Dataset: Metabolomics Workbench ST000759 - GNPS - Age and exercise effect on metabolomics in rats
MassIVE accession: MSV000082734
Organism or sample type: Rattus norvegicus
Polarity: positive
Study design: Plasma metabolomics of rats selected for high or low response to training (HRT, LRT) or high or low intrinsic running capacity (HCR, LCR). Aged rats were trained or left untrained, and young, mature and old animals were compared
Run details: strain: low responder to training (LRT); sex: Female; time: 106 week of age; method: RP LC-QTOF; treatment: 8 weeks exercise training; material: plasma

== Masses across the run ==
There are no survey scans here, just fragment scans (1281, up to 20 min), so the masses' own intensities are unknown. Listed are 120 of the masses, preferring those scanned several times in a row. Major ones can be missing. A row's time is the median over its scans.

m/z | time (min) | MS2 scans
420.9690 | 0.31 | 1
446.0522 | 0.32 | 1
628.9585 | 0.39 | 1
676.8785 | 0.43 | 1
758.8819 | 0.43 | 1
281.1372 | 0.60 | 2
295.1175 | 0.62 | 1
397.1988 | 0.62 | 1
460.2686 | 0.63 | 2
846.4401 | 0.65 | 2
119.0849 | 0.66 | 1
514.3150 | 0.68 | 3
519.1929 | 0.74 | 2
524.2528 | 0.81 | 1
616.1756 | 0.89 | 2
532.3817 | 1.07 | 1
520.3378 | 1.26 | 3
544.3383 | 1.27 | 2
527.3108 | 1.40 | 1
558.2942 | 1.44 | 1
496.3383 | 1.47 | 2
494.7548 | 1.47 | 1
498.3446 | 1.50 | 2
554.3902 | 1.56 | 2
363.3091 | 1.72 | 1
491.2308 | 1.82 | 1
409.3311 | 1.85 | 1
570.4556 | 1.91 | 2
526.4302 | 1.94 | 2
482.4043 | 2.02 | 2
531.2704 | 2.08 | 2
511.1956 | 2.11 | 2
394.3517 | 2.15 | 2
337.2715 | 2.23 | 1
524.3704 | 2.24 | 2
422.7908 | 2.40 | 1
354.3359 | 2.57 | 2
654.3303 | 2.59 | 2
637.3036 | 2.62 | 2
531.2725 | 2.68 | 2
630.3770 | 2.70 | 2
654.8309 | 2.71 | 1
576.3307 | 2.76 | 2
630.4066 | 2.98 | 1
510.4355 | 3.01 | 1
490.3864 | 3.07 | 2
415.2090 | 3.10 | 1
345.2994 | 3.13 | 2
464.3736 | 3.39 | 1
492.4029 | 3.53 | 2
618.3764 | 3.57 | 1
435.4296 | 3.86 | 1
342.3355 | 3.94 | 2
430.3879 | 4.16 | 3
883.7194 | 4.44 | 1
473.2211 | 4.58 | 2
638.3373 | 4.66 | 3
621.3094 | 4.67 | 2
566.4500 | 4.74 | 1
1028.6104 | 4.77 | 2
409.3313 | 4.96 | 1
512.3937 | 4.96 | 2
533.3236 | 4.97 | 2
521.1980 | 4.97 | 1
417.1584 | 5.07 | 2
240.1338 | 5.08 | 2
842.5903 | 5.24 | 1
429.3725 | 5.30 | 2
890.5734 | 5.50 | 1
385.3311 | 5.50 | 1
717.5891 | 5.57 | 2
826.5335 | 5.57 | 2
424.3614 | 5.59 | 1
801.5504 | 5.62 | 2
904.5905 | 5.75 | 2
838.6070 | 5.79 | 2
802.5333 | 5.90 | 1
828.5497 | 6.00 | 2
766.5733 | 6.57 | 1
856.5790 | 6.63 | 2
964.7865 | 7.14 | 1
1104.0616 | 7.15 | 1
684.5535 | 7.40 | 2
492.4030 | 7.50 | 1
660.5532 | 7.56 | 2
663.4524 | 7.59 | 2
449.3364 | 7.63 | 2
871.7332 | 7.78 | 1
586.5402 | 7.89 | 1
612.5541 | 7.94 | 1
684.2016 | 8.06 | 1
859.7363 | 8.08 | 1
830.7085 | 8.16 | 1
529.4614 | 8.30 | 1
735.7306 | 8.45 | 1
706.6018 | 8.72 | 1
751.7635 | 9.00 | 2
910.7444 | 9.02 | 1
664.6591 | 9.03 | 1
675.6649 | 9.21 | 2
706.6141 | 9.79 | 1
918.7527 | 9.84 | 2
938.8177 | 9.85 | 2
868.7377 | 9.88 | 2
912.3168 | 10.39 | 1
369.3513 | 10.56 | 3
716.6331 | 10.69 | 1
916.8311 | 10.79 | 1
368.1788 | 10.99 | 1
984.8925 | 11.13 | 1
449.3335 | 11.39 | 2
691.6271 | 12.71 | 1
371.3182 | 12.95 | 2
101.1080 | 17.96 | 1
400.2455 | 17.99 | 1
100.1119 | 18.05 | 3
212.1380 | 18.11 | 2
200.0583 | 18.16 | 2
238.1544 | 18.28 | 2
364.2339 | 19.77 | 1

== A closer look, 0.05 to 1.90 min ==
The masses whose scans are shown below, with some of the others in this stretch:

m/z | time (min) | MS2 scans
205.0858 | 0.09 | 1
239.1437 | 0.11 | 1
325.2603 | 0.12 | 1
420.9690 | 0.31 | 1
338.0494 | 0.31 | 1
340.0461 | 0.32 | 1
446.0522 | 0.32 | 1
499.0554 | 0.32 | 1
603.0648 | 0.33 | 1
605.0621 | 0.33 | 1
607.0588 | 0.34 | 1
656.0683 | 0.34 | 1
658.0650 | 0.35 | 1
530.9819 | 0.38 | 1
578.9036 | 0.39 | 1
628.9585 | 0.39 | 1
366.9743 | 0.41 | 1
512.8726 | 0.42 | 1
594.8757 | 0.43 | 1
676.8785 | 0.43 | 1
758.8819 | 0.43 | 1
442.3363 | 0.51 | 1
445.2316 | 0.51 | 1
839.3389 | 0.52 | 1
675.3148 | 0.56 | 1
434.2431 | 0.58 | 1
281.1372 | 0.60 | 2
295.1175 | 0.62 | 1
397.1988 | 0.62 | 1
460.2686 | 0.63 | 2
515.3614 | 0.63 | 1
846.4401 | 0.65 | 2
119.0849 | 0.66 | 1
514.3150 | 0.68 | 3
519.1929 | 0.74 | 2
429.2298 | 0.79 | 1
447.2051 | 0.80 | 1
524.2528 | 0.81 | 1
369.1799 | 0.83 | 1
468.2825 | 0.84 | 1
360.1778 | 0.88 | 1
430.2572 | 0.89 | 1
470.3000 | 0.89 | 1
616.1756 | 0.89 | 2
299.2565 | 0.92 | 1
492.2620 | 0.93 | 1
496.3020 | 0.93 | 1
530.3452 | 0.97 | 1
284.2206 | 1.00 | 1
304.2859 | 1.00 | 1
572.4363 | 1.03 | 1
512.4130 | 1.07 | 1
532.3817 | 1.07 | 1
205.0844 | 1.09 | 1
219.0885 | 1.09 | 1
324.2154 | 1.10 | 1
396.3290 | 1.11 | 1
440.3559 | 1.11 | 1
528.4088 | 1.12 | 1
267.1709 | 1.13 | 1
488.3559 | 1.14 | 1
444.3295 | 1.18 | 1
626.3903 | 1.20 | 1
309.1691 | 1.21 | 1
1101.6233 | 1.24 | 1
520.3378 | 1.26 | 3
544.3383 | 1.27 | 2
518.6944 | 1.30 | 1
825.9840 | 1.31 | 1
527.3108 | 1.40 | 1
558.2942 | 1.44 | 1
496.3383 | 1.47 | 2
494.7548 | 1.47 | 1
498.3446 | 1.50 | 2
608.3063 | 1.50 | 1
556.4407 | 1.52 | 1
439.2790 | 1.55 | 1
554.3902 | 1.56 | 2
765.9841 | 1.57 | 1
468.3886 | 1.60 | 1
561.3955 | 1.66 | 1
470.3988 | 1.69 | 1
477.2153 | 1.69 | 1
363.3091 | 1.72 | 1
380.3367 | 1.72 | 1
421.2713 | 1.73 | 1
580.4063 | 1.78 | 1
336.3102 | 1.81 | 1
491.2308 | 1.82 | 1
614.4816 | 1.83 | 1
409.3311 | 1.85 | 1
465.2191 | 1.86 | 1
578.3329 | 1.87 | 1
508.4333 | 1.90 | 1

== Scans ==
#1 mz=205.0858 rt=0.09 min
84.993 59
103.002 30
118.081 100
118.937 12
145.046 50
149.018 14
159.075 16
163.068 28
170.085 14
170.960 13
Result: Tentative composition C12H13O3+. This spectrum alone may not be enough to confirm it. Much of the strong signal is not assigned to this ion.

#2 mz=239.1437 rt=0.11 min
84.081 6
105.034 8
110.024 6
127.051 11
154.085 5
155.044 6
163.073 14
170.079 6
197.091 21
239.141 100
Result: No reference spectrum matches. No confident formula.

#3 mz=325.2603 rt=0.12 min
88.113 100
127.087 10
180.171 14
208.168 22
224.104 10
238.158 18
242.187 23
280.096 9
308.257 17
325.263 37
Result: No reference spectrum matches. No confident formula. Small ions: 88.113 C5H14N+.

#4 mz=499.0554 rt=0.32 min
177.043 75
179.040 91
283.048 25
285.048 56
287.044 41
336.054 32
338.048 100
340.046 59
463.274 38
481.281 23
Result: Likely inorganic or metal-containing ion. This scan alone may not settle the call. Estimated probability 0.69.

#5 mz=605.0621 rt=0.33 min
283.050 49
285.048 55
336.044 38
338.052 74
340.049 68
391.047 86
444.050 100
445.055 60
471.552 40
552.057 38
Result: Likely inorganic or metal-containing ion. This scan alone may not settle the call. Estimated probability 0.78.

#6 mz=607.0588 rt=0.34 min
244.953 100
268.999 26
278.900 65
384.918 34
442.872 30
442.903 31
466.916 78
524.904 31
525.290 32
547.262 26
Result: Likely inorganic or metal-containing ion. Estimated probability 0.65.

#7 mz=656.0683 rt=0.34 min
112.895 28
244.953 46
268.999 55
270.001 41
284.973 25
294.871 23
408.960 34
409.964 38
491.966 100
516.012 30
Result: Likely inorganic or metal-containing ion. Estimated probability 0.65.

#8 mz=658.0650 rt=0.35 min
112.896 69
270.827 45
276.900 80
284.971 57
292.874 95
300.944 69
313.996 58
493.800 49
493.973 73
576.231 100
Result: Likely inorganic or metal-containing ion. Estimated probability 0.65.

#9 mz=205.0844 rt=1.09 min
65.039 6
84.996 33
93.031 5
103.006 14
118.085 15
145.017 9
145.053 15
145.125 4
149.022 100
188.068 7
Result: The ion is C12H13O3+. This scan alone may not settle the call.

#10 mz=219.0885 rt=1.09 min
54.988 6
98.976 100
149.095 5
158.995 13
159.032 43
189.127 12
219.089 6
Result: Likely metal adduct ion. Estimated probability 0.71.

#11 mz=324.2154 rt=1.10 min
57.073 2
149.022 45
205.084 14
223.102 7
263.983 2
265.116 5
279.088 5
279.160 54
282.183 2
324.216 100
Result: Tentative composition C18H30NO4+. This scan alone may not settle the call. Estimated probability 0.89.
Peak formulas, by exact mass:
- 149.022 = C8H5O3+
- 279.160 = C16H23O4+ loss of C2H7N
- 324.216 = C18H30NO4+ (precursor)

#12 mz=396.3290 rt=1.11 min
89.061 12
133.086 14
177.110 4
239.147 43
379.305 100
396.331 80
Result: [M+NH4]+ of C20H42O6; a weak lead is 2-[2-[2-[2-(2-decoxyethoxy)ethoxy]ethoxy]ethoxy]ethanol, CCCCCCCCCCOCCOCCOCCOCCOCCO or something close to it. Estimated probability 0.51. Likely class: Organooxygen compounds.
Candidates for C20H42O6 [M+NH4]+, with the chance of each:
- 0.35 2-[2-[2-[2-(2-decoxyethoxy)ethoxy]ethoxy]ethoxy]ethanol, CCCCCCCCCCOCCOCCOCCOCCOCCO
- 0.11 CC(C)CCCCCCCOCCOCCOCCOCCOCCO
- 0.05 CCCCCCC(C)CCOCCOCCOCCOCCOCCO
- 0.05 CCCCC(C)CCCCOCCOCCOCCOCCOCCO
- 0.05 CCCCCCCC(C)COCCOCCOCCOCCOCCO
- 0.39 none of these
Peak formulas, by exact mass:
- 89.061 = C4H9O2+
- 133.086 = C6H13O3+
- 239.147 = C10H23O6+ loss of C10H23N
- 379.305 = C20H43O6+ loss of NH3
- 396.331 = C20H46NO6+ (precursor)

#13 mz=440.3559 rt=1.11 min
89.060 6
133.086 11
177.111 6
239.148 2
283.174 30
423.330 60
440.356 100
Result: [M+NH4]+ of C22H46O7; a weak lead is CCCCCCCCCCOCCOCCOCCOCCOCCOCCO or something close to it. Estimated probability 0.60. Likely class: Organooxygen compounds.
Peak formulas, by exact mass:
- 89.060 = C4H9O2+
- 133.086 = C6H13O3+
- 177.111 = C8H17O4+
- 283.174 = C12H27O7+ loss of C10H23N
- 423.330 = C22H47O7+ loss of NH3
- 440.356 = C22H50NO7+ (precursor)

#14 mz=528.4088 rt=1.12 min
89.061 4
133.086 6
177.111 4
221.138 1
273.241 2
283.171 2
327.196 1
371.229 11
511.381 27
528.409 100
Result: Tentative composition C26H58NO9+. This scan alone may not settle the call.

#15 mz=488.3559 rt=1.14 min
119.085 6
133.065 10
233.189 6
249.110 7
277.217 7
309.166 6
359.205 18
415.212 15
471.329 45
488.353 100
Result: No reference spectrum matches. No confident formula. Neutral losses: NH3 to 471.329. Small ions: 119.085 C9H11+.

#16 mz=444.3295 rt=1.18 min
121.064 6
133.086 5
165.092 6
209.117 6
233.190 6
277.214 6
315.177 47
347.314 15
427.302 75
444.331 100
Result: The ion is C24H46NO6+. This scan alone may not settle the call.

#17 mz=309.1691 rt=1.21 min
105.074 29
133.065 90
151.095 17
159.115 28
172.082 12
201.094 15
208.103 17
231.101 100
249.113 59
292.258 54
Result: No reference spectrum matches. No confident formula.

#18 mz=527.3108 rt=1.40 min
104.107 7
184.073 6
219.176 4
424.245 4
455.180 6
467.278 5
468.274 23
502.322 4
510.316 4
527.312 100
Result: Tentative composition C26H49NaO7P+. Another ion of the same compound would help confirm this.

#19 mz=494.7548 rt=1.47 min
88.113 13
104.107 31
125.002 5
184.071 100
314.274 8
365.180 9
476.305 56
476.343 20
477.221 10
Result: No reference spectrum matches. No confident formula. Small ions: 104.107 C5H14NO+, 88.113 C5H14N+. Commonly read as 104.107 (choline), though other structures fit.

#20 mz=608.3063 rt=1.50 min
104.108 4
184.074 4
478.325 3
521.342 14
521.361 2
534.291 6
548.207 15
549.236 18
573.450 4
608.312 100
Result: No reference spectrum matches. No confident formula. Neutral losses: C3H9N to 549.236. Small ions: 104.108 C5H14NO+. Commonly read as 104.108 (choline), though other structures fit.

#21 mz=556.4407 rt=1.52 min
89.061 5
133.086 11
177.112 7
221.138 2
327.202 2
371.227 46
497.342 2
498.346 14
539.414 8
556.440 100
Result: [M+NH4]+ of C28H58O9; a weak lead is Octaethylene glycol monododecyl ether, CCCCCCCCCCCCOCCOCCOCCOCCOCCOCCOCCOCCO or something close to it. Estimated probability 0.70. Likely class: Organooxygen compounds.
Peak formulas, by exact mass:
- 89.061 = C4H9O2+
- 133.086 = C6H13O3+
- 177.112 = C8H17O4+
- 221.138 = C10H21O5+
- 327.202 = C14H31O8+
- 371.227 = C16H35O9+ loss of C12H27N
- 539.414 = C28H59O9+ loss of NH3
- 556.440 = C28H62NO9+ (precursor)

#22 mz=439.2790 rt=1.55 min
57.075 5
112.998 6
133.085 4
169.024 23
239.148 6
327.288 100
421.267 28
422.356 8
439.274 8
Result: Likely formula C21H43O7P ([M+H]+, ion C21H44O7P+). Estimated probability 0.74.
Candidates for C21H43O7P [M+H]+, with the chance of each:
- 0.17 CCCCCCCCCCCCCCCCC(=O)OCC(O)COP(=O)(O)OC (in silico)
- 0.83 none of these
Peak formulas, by exact mass:
- 327.288 = C20H39O3+ loss of CH5O4P

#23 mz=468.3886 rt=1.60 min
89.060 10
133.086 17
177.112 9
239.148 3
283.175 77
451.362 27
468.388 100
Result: [M+NH4]+ of C24H50O7; a weak lead is Hexaethylene glycol monododecyl ether, CCCCCCCCCCCCOCCOCCOCCOCCOCCOCCO or something close to it. Estimated probability 0.51. Likely class: Organooxygen compounds.
Candidates for C24H50O7 [M+NH4]+, with the chance of each:
- 0.27 Hexaethylene glycol monododecyl ether, CCCCCCCCCCCCOCCOCCOCCOCCOCCOCCO
- 0.04 CCCCCCCCCCC(C)OCCOCCOCCOCCOCCOCCO (in silico)
- 0.03 CCCCCCCC(CCCC)OCCOCCOCCOCCOCCOCCO
- 0.66 none of these
Peak formulas, by exact mass:
- 283.175 = C12H27O7+ loss of C12H27N
- 451.362 = C24H51O7+ loss of NH3
- 468.388 = C24H54NO7+ (precursor)

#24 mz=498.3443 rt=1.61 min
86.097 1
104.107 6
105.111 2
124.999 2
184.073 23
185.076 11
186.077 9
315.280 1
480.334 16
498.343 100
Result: Tentative composition C24H51NO7P+. What was isolated is the M+2 isotope of that ion. Estimated probability 0.69.

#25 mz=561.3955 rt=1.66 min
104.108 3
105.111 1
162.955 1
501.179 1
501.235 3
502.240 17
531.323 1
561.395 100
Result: Tentative composition C28H58NaO9+. Another ion of the same compound would help confirm this.

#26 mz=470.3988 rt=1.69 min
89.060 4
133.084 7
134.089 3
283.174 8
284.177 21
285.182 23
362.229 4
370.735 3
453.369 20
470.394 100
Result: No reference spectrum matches. No confident formula. Small ions: 89.060 C4H9O2+. Commonly read as 89.060 (polyethylene glycol unit), though other structures fit.

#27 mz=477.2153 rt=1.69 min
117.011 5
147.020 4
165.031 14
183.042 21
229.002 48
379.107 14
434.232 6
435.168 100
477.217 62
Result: Tentative composition C22H39O7P2+. Estimated probability 0.74. Likely class: Benzene and substituted derivatives.
Peak formulas, by exact mass:
- 147.020 = C5H8O3P+
- 165.031 = C5H10O4P+
- 229.002 = C5H11O6P2+
- 379.107 = C15H25O7P2+ loss of C7H14
- 435.168 = C19H33O7P2+ loss of C3H6
- 477.217 = C22H39O7P2+ (precursor)

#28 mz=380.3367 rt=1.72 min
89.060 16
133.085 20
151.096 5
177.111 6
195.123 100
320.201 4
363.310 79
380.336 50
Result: [M+NH4]+ of C20H42O5; probably 3,6,9,12-Tetraoxatetracosan-1-ol, CCCCCCCCCCCCOCCOCCOCCOCCO or a near isomer. Estimated probability 0.79. Likely class: Organooxygen compounds.
Peak formulas, by exact mass:
- 151.096 = C6H15O4+
- 195.123 = C8H19O5+ loss of C12H27N
- 363.310 = C20H43O5+ loss of NH3
- 380.336 = C20H46NO5+ (precursor)

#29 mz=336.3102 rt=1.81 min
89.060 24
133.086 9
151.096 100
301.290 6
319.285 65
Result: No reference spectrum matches. No confident formula. Neutral losses: NH3 to 319.285. Small ions: 89.060 C4H9O2+. Commonly read as 89.060 (polyethylene glycol unit), though other structures fit.

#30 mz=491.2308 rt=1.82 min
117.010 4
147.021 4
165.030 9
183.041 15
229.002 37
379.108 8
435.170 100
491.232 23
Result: Tentative composition C23H41O7P2+. Estimated probability 0.59. Likely class: Benzene and substituted derivatives.
Peak formulas, by exact mass:
- 147.021 = C5H8O3P+
- 165.030 = C5H10O4P+
- 229.002 = C5H11O6P2+
- 379.108 = C15H25O7P2+ loss of C8H16
- 435.170 = C19H33O7P2+ loss of C4H8
- 491.232 = C23H41O7P2+ (precursor)

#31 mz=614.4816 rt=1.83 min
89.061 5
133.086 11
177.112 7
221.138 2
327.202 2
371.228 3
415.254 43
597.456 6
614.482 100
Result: Likely formula C31H64O10 ([M+NH4]+, ion C31H68NO10+). Estimated probability 0.85.
Candidates for C31H64O10 [M+NH4]+, with the chance of each:
- 0.05 CCCCCCCCCCCCCOCCOCCOCCOCCOCCOCCOCCOCCOCCO
- 0.05 CCCCCCCC(CCCCC)OCCOCCOCCOCCOCCOCCOCCOCCOCCO
- 0.03 CCCCCCCCCCCC(C)OCCOCCOCCOCCOCCOCCOCCOCCOCCO (in silico)
- 0.87 none of these
Peak formulas, by exact mass:
- 133.086 = C6H13O3+
- 177.112 = C8H17O4+
- 221.138 = C10H21O5+
- 371.228 = C16H35O9+
- 415.254 = C18H39O10+ loss of C13H29N
- 597.456 = C31H65O10+ loss of NH3
- 614.482 = C31H68NO10+ (precursor)

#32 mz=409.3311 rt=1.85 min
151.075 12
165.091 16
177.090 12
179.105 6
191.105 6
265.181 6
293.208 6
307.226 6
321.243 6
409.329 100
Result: Tentative composition C25H45O4+. This scan alone may not settle the call. Estimated probability 0.81.
Peak formulas, by exact mass:
- 151.075 = C9H11O2+
- 165.091 = C10H13O2+
- 177.090 = C11H13O2+
- 265.181 = C16H25O3+ loss of C9H20O
- 307.226 = C19H31O3+ loss of C6H14O
- 321.243 = C20H33O3+ loss of C5H12O
- 409.329 = C25H45O4+ (precursor)

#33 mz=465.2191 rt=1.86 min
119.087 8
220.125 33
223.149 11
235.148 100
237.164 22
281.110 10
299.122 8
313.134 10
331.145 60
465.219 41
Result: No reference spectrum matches. Tentative formulas, best first: C27H33N2O3S+, score 0.47.

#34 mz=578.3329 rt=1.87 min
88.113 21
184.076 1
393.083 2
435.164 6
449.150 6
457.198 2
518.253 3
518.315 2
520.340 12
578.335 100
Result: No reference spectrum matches. No confident formula. Neutral losses: C2H4O2 to 518.315. Small ions: 88.113 C5H14N+.

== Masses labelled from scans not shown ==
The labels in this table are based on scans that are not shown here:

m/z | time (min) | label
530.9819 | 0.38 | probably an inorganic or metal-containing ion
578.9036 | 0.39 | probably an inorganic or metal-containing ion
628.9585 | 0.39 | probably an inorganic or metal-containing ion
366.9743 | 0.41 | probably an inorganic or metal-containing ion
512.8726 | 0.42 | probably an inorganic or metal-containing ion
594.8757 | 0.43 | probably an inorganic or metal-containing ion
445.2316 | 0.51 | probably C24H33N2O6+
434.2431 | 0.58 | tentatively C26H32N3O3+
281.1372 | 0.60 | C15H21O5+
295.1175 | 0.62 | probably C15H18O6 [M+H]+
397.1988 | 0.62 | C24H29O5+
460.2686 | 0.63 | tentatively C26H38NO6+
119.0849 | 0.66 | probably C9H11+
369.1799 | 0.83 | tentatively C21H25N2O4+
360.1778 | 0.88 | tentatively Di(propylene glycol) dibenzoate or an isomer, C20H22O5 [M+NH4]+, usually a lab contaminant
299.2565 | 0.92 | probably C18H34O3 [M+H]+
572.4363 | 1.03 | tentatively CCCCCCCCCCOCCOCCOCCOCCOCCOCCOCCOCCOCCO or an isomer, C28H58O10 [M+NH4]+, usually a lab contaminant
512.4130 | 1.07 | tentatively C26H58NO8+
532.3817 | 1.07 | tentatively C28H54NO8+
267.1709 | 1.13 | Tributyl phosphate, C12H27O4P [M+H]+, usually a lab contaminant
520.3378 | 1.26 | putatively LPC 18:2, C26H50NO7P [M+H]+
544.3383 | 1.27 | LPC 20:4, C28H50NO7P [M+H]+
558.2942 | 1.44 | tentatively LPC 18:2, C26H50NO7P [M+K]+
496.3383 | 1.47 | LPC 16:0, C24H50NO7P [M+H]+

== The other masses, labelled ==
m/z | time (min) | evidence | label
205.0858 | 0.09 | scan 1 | tentatively C12H13O3+ (the spectrum may be mixed)
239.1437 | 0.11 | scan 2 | unknown
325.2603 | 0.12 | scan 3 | unknown
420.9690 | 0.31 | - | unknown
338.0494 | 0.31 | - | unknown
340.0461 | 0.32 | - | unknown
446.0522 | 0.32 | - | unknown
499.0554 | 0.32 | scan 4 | probably an inorganic or metal-containing ion
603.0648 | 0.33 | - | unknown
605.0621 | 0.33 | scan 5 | probably an inorganic or metal-containing ion
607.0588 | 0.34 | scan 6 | probably an inorganic or metal-containing ion
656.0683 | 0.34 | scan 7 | probably an inorganic or metal-containing ion
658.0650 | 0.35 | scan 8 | probably an inorganic or metal-containing ion
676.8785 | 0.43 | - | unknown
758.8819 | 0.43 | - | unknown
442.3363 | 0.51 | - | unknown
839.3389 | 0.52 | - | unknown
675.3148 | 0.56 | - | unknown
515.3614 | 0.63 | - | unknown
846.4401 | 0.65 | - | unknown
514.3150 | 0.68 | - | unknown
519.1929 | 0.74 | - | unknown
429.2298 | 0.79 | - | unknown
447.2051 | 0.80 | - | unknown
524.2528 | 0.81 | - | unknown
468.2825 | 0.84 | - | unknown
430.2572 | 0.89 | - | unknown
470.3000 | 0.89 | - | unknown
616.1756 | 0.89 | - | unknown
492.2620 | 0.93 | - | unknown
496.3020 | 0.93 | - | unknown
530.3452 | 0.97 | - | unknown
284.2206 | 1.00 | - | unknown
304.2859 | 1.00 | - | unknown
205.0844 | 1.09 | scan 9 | probably C12H13O3+
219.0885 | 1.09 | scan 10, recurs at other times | probably a metal adduct ion (perhaps background, or a peak's tail)
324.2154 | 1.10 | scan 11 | tentatively C18H30NO4+
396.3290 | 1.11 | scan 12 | tentatively 2-[2-[2-[2-(2-decoxyethoxy)ethoxy]ethoxy]ethoxy]ethanol or an isomer, C20H42O6 [M+NH4]+, usually a lab contaminant
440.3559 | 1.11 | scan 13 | tentatively CCCCCCCCCCOCCOCCOCCOCCOCCOCCO or an isomer, C22H46O7 [M+NH4]+, usually a lab contaminant
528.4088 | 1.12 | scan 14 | tentatively C26H58NO9+
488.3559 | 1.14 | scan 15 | unknown
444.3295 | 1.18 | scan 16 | probably C24H46NO6+
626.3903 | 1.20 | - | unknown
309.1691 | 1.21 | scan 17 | unknown
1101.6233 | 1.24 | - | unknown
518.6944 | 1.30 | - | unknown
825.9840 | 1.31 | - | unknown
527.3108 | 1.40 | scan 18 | tentatively C26H49NaO7P+
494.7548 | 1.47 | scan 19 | unknown
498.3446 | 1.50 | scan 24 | perhaps an isotope peak of C24H51NO7P+
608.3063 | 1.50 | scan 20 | unknown
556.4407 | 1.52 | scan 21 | tentatively Octaethylene glycol monododecyl ether or an isomer, C28H58O9 [M+NH4]+, usually a lab contaminant
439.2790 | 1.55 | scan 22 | probably C21H43O7P [M+H]+
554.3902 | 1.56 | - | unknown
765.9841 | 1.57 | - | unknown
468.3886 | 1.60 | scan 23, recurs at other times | tentatively Hexaethylene glycol monododecyl ether or an isomer, C24H50O7 [M+NH4]+, usually a lab contaminant (perhaps background, or a peak's tail)
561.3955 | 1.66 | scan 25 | tentatively C28H58NaO9+
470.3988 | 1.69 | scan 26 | unknown
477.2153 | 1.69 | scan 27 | tentatively C22H39O7P2+
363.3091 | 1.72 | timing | probably [M+H]+ of the molecule that gives 380.3367 (likely 3,6,9,12-Tetraoxatetracosan-1-ol or an isomer), usually a lab contaminant
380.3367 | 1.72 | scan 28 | likely 3,6,9,12-Tetraoxatetracosan-1-ol or an isomer, C20H42O5 [M+NH4]+, usually a lab contaminant
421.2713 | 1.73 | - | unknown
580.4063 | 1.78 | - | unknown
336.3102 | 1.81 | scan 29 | unknown
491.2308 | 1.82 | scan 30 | tentatively C23H41O7P2+
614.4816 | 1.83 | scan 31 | probably C31H64O10 [M+NH4]+, in a PEG-type series, so probably a contaminant
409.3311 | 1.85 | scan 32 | tentatively C25H45O4+
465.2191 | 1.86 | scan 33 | unknown
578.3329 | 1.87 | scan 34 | unknown
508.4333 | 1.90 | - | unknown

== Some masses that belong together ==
- At 1.72 min, 2 masses probably come from one molecule, likely 3,6,9,12-Tetraoxatetracosan-1-ol or an isomer (C20H42O5), usually a lab contaminant: 380.3367 [M+NH4]+ and 363.3091 [M+H]+.